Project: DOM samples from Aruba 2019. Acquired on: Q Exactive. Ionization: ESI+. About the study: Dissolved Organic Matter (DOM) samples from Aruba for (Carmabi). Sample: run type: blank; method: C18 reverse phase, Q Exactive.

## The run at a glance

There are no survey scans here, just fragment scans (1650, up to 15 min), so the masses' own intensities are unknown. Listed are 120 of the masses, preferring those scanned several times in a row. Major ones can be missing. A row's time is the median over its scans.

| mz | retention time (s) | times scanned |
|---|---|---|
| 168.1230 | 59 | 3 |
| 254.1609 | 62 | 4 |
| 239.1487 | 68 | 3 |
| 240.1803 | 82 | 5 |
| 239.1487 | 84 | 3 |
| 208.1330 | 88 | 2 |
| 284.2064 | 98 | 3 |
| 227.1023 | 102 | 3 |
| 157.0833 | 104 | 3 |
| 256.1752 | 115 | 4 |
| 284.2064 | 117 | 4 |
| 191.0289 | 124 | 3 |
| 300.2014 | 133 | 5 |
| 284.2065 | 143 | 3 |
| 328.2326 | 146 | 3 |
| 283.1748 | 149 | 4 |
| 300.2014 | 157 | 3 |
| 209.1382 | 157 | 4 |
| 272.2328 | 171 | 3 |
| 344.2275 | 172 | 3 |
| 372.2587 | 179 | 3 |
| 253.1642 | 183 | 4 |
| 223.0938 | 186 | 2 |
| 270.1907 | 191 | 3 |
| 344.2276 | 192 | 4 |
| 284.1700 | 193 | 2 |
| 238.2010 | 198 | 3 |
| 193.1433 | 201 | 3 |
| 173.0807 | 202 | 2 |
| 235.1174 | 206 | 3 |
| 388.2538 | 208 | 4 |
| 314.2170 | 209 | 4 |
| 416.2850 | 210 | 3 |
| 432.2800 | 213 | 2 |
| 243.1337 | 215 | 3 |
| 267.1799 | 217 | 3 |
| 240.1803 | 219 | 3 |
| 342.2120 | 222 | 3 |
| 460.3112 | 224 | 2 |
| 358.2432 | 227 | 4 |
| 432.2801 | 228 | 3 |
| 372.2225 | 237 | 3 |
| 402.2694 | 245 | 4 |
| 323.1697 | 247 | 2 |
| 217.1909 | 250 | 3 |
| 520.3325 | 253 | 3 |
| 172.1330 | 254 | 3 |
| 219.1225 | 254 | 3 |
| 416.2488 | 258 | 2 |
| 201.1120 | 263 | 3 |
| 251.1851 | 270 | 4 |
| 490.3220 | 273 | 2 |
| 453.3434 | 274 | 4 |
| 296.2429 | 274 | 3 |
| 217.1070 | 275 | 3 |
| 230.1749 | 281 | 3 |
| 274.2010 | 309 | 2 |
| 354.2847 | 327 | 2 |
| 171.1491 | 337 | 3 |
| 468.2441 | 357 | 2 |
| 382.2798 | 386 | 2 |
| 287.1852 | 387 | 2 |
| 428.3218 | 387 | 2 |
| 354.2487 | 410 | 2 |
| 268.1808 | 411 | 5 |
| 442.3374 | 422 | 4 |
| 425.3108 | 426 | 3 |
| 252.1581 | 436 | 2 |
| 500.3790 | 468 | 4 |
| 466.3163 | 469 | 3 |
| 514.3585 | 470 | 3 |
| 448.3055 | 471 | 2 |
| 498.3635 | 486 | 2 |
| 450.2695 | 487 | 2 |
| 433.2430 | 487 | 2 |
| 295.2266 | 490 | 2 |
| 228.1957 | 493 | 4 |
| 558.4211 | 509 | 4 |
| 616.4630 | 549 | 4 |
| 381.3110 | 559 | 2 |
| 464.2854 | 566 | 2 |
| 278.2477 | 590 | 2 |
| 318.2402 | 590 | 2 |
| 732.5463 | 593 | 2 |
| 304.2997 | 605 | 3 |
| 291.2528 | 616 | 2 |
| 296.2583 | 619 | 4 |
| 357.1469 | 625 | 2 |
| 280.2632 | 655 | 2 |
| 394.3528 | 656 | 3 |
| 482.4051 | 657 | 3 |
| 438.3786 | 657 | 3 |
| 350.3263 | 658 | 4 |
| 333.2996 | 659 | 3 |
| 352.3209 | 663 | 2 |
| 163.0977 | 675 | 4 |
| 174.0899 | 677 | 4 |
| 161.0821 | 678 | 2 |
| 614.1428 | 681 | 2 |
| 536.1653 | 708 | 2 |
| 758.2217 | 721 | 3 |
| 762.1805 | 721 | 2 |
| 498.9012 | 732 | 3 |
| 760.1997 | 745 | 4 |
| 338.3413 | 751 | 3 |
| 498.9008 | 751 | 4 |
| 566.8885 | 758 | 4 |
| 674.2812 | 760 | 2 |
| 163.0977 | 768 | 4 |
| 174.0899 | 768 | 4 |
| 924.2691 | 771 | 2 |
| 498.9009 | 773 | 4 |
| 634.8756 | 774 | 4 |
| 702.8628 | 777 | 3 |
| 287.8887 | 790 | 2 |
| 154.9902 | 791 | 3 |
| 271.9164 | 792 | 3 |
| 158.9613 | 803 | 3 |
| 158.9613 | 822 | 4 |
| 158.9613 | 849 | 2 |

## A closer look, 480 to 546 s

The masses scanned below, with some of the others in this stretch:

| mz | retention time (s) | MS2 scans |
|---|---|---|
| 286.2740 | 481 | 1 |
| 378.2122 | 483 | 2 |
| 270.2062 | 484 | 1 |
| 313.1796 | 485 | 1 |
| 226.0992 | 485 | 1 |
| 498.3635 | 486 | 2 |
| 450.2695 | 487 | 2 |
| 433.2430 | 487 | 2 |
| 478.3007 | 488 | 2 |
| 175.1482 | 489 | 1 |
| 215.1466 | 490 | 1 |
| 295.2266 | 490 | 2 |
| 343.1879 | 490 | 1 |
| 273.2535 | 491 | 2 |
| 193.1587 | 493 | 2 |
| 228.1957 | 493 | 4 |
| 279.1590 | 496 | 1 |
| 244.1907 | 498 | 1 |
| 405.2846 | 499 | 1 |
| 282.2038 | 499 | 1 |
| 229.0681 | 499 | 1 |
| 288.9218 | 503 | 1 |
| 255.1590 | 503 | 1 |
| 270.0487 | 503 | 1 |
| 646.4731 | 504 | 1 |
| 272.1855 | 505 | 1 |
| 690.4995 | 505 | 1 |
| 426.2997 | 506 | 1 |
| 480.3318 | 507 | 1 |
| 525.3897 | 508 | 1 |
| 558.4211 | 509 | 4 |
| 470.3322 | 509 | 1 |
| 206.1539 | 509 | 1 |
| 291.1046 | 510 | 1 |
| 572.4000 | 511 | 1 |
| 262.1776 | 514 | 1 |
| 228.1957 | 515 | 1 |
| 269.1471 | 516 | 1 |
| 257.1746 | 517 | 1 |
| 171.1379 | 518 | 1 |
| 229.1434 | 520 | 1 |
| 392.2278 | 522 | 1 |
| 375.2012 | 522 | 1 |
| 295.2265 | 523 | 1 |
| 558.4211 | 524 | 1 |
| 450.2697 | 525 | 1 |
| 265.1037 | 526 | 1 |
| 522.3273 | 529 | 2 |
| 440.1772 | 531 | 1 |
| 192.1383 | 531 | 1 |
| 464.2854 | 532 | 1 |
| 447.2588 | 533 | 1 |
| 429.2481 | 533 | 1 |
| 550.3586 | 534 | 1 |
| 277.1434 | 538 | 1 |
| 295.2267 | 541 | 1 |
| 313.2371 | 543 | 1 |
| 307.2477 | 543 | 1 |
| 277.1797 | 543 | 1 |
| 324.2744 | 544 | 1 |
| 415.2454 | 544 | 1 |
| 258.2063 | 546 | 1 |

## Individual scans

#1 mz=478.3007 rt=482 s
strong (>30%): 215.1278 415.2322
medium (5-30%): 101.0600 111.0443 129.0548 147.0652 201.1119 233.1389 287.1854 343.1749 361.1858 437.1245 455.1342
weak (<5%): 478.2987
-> C23H44NO9+; most likely C23H40O9 as [M+NH4]+. No structure assigned.
Annotated peaks:
  101.0600 C5H9O2+
  111.0443 C6H7O2+
  129.0548 C6H9O3+
  147.0652 C6H11O4+
  201.1119 C10H17O4+
  215.1278 C11H19O4+
  233.1389 C11H21O5+
  287.1854 C15H27O5+
  361.1858 C17H29O8+
  415.2322 C21H35O8+
  478.2987 C23H44NO9+ precursor

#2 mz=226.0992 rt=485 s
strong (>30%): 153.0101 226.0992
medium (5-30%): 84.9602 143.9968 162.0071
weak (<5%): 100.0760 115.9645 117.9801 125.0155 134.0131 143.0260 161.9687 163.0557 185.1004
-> Ion formula C12H17ClNO+; adduct and structure open. Class: Benzene and substituted derivatives.
Annotated peaks:
  153.0101 C8H6ClO+ (loss of C4H11N)
  226.0992 C12H17ClNO+ precursor

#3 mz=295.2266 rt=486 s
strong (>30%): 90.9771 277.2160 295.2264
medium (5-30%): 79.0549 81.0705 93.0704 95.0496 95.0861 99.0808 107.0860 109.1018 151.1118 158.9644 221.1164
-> Ion formula C18H31O3+; adduct and structure open.
Annotated peaks:
  79.0549 C6H7+
  81.0705 C6H9+
  93.0704 C7H9+
  95.0496 C6H7O+
  95.0861 C7H11+
  99.0808 C6H11O+
  107.0860 C8H11+
  109.1018 C8H13+
  151.1118 C10H15O+
  277.2160 C18H29O2+ (loss of H2O)
  295.2264 C18H31O3+ precursor

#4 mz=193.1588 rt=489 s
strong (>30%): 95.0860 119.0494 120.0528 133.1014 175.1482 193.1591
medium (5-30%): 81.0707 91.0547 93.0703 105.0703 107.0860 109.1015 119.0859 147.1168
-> Ion formula C13H21O+; adduct and structure open. May be an in-source fragment.
Annotated peaks:
  81.0707 C6H9+
  91.0547 C7H7+
  93.0703 C7H9+
  95.0860 C7H11+ (loss of C6H10O)
  105.0703 C8H9+ (loss of C5H12O)
  107.0860 C8H11+ (loss of C5H10O)
  109.1015 C8H13+ (loss of C5H8O)
  119.0859 C9H11+ (loss of C4H10O)
  133.1014 C10H13+ (loss of C3H8O)
  147.1168 C11H15+ (loss of C2H6O)
  175.1482 C13H19+ (loss of H2O)
  193.1591 C13H21O+ precursor

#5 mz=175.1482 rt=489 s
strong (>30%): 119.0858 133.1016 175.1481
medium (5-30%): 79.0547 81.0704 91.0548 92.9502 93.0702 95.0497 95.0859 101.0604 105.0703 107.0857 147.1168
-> Ion formula C13H19+; adduct and structure open. May be an in-source fragment.
Annotated peaks:
  79.0547 C6H7+ (loss of C7H12)
  81.0704 C6H9+ (loss of C7H10)
  91.0548 C7H7+ (loss of C6H12)
  93.0702 C7H9+ (loss of C6H10)
  95.0859 C7H11+ (loss of C6H8)
  105.0703 C8H9+ (loss of C5H10)
  107.0857 C8H11+ (loss of C5H8)
  119.0858 C9H11+ (loss of C4H8)
  133.1016 C10H13+ (loss of C3H6)
  147.1168 C11H15+ (loss of C2H4)
  175.1481 C13H19+ precursor

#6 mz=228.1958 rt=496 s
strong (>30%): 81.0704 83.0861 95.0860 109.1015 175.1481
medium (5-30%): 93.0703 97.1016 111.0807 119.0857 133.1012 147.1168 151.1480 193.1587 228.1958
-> Ion formula C13H26NO2+; adduct and structure open. Class: Fatty Acyls.
Annotated peaks:
  81.0704 C6H9+
  83.0861 C6H11+
  93.0703 C7H9+
  95.0860 C7H11+
  97.1016 C7H13+
  109.1015 C8H13+
  111.0807 C7H11O+
  119.0857 C9H11+
  133.1012 C10H13+
  147.1168 C11H15+
  151.1480 C11H19+ (loss of C2H7NO2)
  175.1481 C13H19+ (loss of 2 H2O + NH3)
  193.1587 C13H21O+ (loss of H2O + NH3)
  228.1958 C13H26NO2+ precursor

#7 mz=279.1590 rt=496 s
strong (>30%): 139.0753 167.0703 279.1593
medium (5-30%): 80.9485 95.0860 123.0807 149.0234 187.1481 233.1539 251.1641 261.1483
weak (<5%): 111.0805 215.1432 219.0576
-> Ion formula C16H23O4+; adduct and structure open.
Annotated peaks:
  95.0860 C7H11+
  123.0807 C8H11O+
  139.0753 C8H11O2+
  149.0234 C8H5O3+
  167.0703 C9H11O3+
  187.1481 C14H19+ (loss of C2H4O4)
  233.1539 C15H21O2+ (loss of CH2O2)
  251.1641 C15H23O3+ (loss of CO)
  261.1483 C16H21O3+ (loss of H2O)
  279.1593 C16H23O4+ precursor

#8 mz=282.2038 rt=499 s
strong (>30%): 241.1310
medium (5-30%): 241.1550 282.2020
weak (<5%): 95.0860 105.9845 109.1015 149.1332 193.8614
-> Ion formula C14H29NNaO3+; adduct and structure open. Another ion of the same compound would help confirm this. Much of the strong signal is not assigned to this ion.

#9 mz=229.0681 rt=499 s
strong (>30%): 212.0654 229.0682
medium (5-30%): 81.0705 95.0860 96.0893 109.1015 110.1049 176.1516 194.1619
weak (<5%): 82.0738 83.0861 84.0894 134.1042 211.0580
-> Ion formula probably C14H13OS+.
Annotated peaks:
  81.0705 C6H9+
  212.0654 C14H12S+•
  229.0682 C14H13OS+ precursor

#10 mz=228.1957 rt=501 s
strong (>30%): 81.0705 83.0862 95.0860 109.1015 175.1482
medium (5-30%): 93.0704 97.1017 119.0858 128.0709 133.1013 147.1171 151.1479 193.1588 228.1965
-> Ion formula C13H26NO2+; adduct and structure open. Class: Fatty Acyls.
Annotated peaks:
  81.0705 C6H9+
  83.0862 C6H11+
  93.0704 C7H9+
  95.0860 C7H11+
  97.1017 C7H13+
  109.1015 C8H13+
  119.0858 C9H11+
  128.0709 C6H10NO2+
  133.1013 C10H13+
  147.1171 C11H15+
  151.1479 C11H19+ (loss of C2H7NO2)
  175.1482 C13H19+ (loss of 2 H2O + NH3)
  193.1588 C13H21O+ (loss of H2O + NH3)
  228.1965 C13H26NO2+ precursor

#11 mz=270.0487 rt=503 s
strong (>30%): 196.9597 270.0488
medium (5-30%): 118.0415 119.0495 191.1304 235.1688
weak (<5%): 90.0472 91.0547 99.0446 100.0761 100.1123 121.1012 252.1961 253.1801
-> C12H17BrNO+; most likely C12H16BrNO as [M+H]+. No structure assigned. Class: Benzene and substituted derivatives.
Ranked candidates for C12H16BrNO [M+H]+:
  4-(bromomethyl)-N,N-diethylbenzamide, CCN(CC)C(=O)c1ccc(CBr)cc1 (0.45)
  not listed (0.55)
Annotated peaks:
  119.0495 C8H7O+
  191.1304 C12H17NO+•
  196.9597 C8H6BrO+ (loss of C4H11N)
  270.0488 C12H17BrNO+ precursor

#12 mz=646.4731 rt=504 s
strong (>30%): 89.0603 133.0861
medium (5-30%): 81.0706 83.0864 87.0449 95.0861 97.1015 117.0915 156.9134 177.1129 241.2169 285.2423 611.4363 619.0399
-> C31H68NO12+; most likely C31H64O12 as [M+NH4]+. No structure assigned.
Ranked candidates for C31H64O12 [M+NH4]+:
  OCCCCCCCCCCCOCCOCCOCCOCCOCCOCCOCCOCCOCCOCCO (in silico) (0.04)
  CCCCCCCCCC(O)COCCOCCOCCOCCOCCOCCOCCOCCOCCOCCO (in silico) (0.04)
  CCCCCCCCCCC(O)OCCOCCOCCOCCOCCOCCOCCOCCOCCOCCO (in silico) (0.03)
  not listed (0.89)
Annotated peaks:
  81.0706 C6H9+
  83.0864 C6H11+
  87.0449 C4H7O2+
  89.0603 C4H9O2+
  95.0861 C7H11+
  97.1015 C7H13+
  117.0915 C6H13O2+
  133.0861 C6H13O3+
  177.1129 C8H17O4+
  241.2169 C15H29O2+
  285.2423 C17H33O3+
  611.4363 C31H63O11+ (loss of H2O + NH3)

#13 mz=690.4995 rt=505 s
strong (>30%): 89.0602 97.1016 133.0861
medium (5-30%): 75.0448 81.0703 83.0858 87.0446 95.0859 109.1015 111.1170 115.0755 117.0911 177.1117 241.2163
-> C33H72NO13+; most likely C33H68O13 as [M+NH4]+. No structure assigned. Class: Organooxygen compounds.
Ranked candidates for C33H68O13 [M+NH4]+:
  OCCCCCCCCCCCOCCOCCOCCOCCOCCOCCOCCOCCOCCOCCOCCO (in silico) (0.11)
  not listed (0.89)
Annotated peaks:
  75.0448 C3H7O2+
  81.0703 C6H9+
  83.0858 C6H11+
  87.0446 C4H7O2+
  89.0602 C4H9O2+
  95.0859 C7H11+
  97.1016 C7H13+
  109.1015 C8H13+
  111.1170 C8H15+
  115.0755 C6H11O2+
  117.0911 C6H13O2+
  133.0861 C6H13O3+
  177.1117 C8H17O4+
  241.2163 C15H29O2+

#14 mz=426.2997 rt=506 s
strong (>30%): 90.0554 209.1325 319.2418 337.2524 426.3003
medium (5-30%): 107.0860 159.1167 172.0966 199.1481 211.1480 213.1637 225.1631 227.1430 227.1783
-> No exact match. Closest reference: Ala-DCA, CC(NC(=O)CCC(C)C1CCC2C3CCC4CC(O)CCC4(C)C3CC(O)C12C)C(=O)O ([M+H-2H2O]+ 428.3159), shifted by -2.0157 (-H2). Ion formula C27H40NO3+. Treat the relationship as a lead only.
Annotated peaks:
  90.0554 C3H8NO2+
  107.0860 C8H11+
  159.1167 C12H15+
  172.0966 C8H14NO3+
  199.1481 C15H19+
  209.1325 C16H17+
  211.1480 C16H19+
  213.1637 C16H21+
  227.1430 C16H19O+
  319.2418 C24H31+
  337.2524 C24H33O+ (loss of C3H7NO2)
  426.3003 C27H40NO3+ precursor

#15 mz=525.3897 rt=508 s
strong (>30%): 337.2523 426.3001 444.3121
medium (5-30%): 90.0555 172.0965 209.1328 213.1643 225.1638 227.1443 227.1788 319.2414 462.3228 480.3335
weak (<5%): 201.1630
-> C29H53N2O6+; most likely C29H49NO6 as [M+NH4]+. No structure assigned. Class: Steroids and steroid derivatives.
Annotated peaks:
  90.0555 C3H8NO2+
  172.0965 C8H14NO3+
  209.1328 C16H17+
  213.1643 C16H21+
  225.1638 C17H21+
  227.1443 C16H19O+
  426.3001 C27H40NO3+
  444.3121 C27H42NO4+
  462.3228 C27H44NO5+
  480.3335 C27H46NO6+ (loss of C2H7N)

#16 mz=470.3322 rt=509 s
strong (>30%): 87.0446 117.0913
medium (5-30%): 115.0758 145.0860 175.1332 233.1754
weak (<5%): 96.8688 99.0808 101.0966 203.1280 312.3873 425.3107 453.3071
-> C22H48NO9+; most likely C22H44O9 as [M+NH4]+. No structure assigned.
Annotated peaks:
  87.0446 C4H7O2+
  115.0758 C6H11O2+
  117.0913 C6H13O2+
  145.0860 C7H13O3+
  175.1332 C9H19O3+
  233.1754 C12H25O4+

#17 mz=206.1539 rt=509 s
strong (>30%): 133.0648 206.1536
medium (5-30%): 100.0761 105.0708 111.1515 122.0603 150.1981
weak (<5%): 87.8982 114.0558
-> C13H20NO+; most likely C13H19NO as [M+H]+. No structure assigned. Class: Benzene and substituted derivatives.
Annotated peaks:
  100.0761 C5H10NO+
  105.0708 C8H9+
  122.0603 C7H8NO+ (loss of C6H12)
  133.0648 C9H9O+ (loss of C4H11N)
  206.1536 C13H20NO+ precursor

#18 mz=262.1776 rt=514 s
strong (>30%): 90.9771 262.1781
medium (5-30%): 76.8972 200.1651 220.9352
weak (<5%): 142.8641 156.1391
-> Ion formula C14H25NNaO2+; adduct and structure open. Another ion of the same compound would help confirm this.

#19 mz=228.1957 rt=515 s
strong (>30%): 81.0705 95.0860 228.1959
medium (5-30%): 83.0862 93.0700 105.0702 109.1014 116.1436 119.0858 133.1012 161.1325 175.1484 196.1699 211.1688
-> C13H26NO2+; most likely C13H25NO2 as [M+H]+. No structure assigned.
Annotated peaks:
  81.0705 C6H9+
  83.0862 C6H11+
  93.0700 C7H9+
  95.0860 C7H11+
  105.0702 C8H9+
  109.1014 C8H13+
  116.1436 C7H18N+
  119.0858 C9H11+
  133.1012 C10H13+
  161.1325 C12H17+
  175.1484 C13H19+ (loss of 2 H2O + NH3)
  196.1699 C12H22NO+ (loss of CH4O)
  211.1688 C13H23O2+ (loss of NH3)
  228.1959 C13H26NO2+ precursor

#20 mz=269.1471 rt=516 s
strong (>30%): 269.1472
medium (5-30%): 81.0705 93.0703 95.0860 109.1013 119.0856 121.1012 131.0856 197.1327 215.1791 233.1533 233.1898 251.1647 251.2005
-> Ion formula probably C11H22N2NaO4+. Another ion of the same compound would help confirm this.
Annotated peaks:
  81.0705 C6H9+
  93.0703 C7H9+
  95.0860 C7H11+
  109.1013 C8H13+
  119.0856 C9H11+
  121.1012 C9H13+
  131.0856 C10H11+
  269.1472 C11H22N2NaO4+ precursor

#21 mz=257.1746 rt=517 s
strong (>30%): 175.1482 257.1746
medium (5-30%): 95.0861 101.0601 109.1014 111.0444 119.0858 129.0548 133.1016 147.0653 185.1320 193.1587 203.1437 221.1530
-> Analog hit: Dodecanedioic acid | O=C(O)CCCCCCCCCCC(=O)O | [M+H]+ | delta +26.0157 | +C2H2. Likely C14H24O4, observed as [M+H]+. The scaffold is a hypothesis.
Annotated peaks:
  95.0861 C7H11+
  101.0601 C5H9O2+
  109.1014 C8H13+
  119.0858 C9H11+
  133.1016 C10H13+
  175.1482 C13H19+
  185.1320 C14H17+
  193.1587 C13H21O+ (loss of CH2O2 + H2O)
  203.1437 C14H19O+ (loss of 3 H2O)
  257.1746 C14H25O4+ precursor

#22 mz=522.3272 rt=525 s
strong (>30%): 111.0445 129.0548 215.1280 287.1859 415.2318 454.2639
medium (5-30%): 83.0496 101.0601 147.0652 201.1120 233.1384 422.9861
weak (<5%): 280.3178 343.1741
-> C25H48NO10+; most likely C25H44O10 as [M+NH4]+. No structure assigned.
Annotated peaks:
  83.0496 C5H7O+
  101.0601 C5H9O2+
  111.0445 C6H7O2+
  129.0548 C6H9O3+
  147.0652 C6H11O4+
  201.1120 C10H17O4+
  215.1280 C11H19O4+
  233.1384 C11H21O5+
  287.1859 C15H27O5+

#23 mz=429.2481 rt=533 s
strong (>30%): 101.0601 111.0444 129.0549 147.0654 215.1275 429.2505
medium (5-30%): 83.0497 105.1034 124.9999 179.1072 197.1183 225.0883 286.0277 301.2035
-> Ion formula C22H37O8+; adduct and structure open.
Annotated peaks:
  83.0497 C5H7O+
  101.0601 C5H9O2+
  111.0444 C6H7O2+
  129.0549 C6H9O3+
  147.0654 C6H11O4+
  179.1072 C11H15O2+
  197.1183 C11H17O3+
  215.1275 C11H19O4+
  429.2505 C22H37O8+ precursor

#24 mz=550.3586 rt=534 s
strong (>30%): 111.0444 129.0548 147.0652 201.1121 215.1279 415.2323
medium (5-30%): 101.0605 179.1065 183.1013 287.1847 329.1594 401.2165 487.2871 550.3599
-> Ion formula probably C27H52NO10+.
Annotated peaks:
  101.0605 C5H9O2+
  111.0444 C6H7O2+
  129.0548 C6H9O3+
  147.0652 C6H11O4+
  179.1065 C11H15O2+
  183.1013 C10H15O3+
  201.1121 C10H17O4+
  215.1279 C11H19O4+
  550.3599 C27H52NO10+ precursor

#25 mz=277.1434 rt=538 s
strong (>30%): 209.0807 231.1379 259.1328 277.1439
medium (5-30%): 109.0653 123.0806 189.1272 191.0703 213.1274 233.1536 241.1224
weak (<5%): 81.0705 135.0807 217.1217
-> Ion formula C16H21O4+; adduct and structure open.
Annotated peaks:
  81.0705 C6H9+
  109.0653 C7H9O+
  123.0806 C8H11O+
  135.0807 C9H11O+
  189.1272 C13H17O+ (loss of C3H4O3)
  191.0703 C11H11O3+ (loss of C5H10O)
  209.0807 C11H13O4+ (loss of C5H8)
  213.1274 C15H17O+ (loss of CH2O2 + H2O)
  231.1379 C15H19O2+ (loss of CH2O2)
  233.1536 C15H21O2+ (loss of CO2)
  241.1224 C16H17O2+ (loss of 2 H2O)
  259.1328 C16H19O3+ (loss of H2O)
  277.1439 C16H21O4+ precursor

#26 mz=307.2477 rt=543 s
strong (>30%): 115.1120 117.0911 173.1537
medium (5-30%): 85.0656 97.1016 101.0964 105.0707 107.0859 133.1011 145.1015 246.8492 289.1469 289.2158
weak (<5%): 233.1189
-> C16H35O5+; most likely C16H34O5 as [M+H]+. No structure assigned. Class: Organooxygen compounds.
Annotated peaks:
  85.0656 C5H9O+
  97.1016 C7H13+
  101.0964 C6H13O+
  105.0707 C8H9+
  107.0859 C8H11+
  115.1120 C7H15O+
  117.0911 C6H13O2+
  133.1011 C10H13+
  145.1015 C11H13+
  173.1537 C10H21O2+

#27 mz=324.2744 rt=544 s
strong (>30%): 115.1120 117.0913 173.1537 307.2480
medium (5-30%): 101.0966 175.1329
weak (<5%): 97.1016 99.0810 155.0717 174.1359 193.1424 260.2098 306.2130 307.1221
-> Comes out with scan 26, and the two masses fit one molecule, C16H34O5, as [M+H]+ there and [M+NH4]+ here. The ion is then C16H38NO5+.
Ranked candidates for C16H34O5 [M+NH4]+:
  CCCCOCC(C)OCC(C)OCC(C)OCC(C)O (0.45)
  3-[3-[3-(3-butoxypropoxy)propoxy]propoxy]propan-1-ol, CCCCOCCCOCCCOCCCOCCCO (0.16)
  2-[2-[2-(2-butoxypropoxy)propoxy]propoxy]propan-1-ol, CCCCOC(C)COC(C)COC(C)COC(C)CO (0.04)
  not listed (0.35)
Annotated peaks:
  97.1016 C7H13+
  101.0966 C6H13O+
  115.1120 C7H15O+
  117.0913 C6H13O2+
  173.1537 C10H21O2+
  175.1329 C9H19O3+
  307.2480 C16H35O5+ (loss of NH3)

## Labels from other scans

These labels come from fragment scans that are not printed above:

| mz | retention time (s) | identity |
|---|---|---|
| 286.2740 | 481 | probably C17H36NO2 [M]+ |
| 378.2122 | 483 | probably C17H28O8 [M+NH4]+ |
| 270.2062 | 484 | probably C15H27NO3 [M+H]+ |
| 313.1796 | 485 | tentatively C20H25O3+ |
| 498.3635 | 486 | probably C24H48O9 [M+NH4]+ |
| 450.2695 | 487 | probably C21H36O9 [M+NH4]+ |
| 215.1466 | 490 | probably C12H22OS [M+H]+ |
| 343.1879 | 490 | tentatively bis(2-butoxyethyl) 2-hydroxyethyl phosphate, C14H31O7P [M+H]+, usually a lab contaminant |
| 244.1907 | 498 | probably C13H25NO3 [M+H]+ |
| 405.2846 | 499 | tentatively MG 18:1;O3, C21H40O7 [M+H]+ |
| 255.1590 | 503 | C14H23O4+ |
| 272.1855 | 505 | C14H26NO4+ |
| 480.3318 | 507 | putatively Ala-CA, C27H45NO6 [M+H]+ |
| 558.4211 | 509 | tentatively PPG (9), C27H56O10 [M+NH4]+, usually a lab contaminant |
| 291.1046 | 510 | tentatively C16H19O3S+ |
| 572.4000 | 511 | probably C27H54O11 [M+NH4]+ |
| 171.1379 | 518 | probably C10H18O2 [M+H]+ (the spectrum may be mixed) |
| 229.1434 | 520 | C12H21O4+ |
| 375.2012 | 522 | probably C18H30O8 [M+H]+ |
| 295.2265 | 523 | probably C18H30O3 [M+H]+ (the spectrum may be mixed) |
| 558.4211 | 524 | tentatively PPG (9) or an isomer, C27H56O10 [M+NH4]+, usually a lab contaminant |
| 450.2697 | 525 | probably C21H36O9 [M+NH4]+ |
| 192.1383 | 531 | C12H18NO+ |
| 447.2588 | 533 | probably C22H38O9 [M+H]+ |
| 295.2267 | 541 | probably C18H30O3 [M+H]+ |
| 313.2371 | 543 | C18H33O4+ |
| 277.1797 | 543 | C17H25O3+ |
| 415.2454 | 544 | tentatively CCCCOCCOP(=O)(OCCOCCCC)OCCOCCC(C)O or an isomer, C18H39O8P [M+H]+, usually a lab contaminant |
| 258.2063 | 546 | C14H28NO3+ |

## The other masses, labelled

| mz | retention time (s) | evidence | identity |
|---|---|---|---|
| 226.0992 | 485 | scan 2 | C12H17ClNO+ |
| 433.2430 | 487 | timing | probably [M+H]+ of the molecule that gives 450.2695 (C21H36O9) |
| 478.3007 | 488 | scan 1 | probably C23H40O9 [M+NH4]+ |
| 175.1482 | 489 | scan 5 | C13H19+ |
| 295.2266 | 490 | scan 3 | C18H31O3+ |
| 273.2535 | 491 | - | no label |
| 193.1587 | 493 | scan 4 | C13H21O+ |
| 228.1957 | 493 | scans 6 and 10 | C13H26NO2+ |
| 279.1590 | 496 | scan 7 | C16H23O4+ |
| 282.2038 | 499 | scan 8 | probably C14H29NNaO3+ (the spectrum may be mixed) |
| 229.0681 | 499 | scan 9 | tentatively C14H13OS+ |
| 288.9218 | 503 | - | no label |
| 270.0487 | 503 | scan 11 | probably C12H16BrNO [M+H]+ |
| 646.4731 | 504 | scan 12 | probably C31H64O12 [M+NH4]+ |
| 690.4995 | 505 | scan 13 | probably C33H68O13 [M+NH4]+ |
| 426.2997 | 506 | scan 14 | C27H40NO3+ |
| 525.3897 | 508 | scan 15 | probably C29H49NO6 [M+NH4]+ |
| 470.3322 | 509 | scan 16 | probably C22H44O9 [M+NH4]+ |
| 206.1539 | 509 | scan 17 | probably C13H19NO [M+H]+ |
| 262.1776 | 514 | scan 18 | probably C14H25NNaO2+ |
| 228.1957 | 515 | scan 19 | probably C13H25NO2 [M+H]+ |
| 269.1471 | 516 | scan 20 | tentatively C11H22N2NaO4+ |
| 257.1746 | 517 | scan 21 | probably C14H24O4 [M+H]+ |
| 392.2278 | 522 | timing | probably [M+NH4]+ of the molecule that gives 375.2012 (C18H30O8) |
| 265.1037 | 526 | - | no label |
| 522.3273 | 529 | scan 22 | probably C25H44O10 [M+NH4]+ |
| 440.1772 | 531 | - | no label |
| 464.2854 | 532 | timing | probably [M+NH4]+ of the molecule that gives 447.2588 (C22H38O9) |
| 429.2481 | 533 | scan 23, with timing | probably [M+H-H2O]+ of the molecule that gives 447.2588 (C22H38O9) |
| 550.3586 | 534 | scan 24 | tentatively C27H52NO10+ |
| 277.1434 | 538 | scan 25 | C16H21O4+ |
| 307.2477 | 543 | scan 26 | probably C16H34O5 [M+H]+ |
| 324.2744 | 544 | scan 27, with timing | probably [M+NH4]+ of the molecule that gives 307.2477 (C16H34O5) |

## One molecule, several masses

- At 487 s, 2 masses probably come from one molecule, C21H36O9: 450.2695 [M+NH4]+ and 433.2430 [M+H]+.
- At 522 s, 2 masses probably come from one molecule, C18H30O8: 375.2012 [M+H]+ and 392.2278 [M+NH4]+.
- At 533 s, 3 masses probably come from one molecule, C22H38O9: 447.2588 [M+H]+, 464.2854 [M+NH4]+ and 429.2481 [M+H-H2O]+.
- At 543 s, 2 masses probably come from one molecule, C16H34O5: 307.2477 [M+H]+ and 324.2744 [M+NH4]+.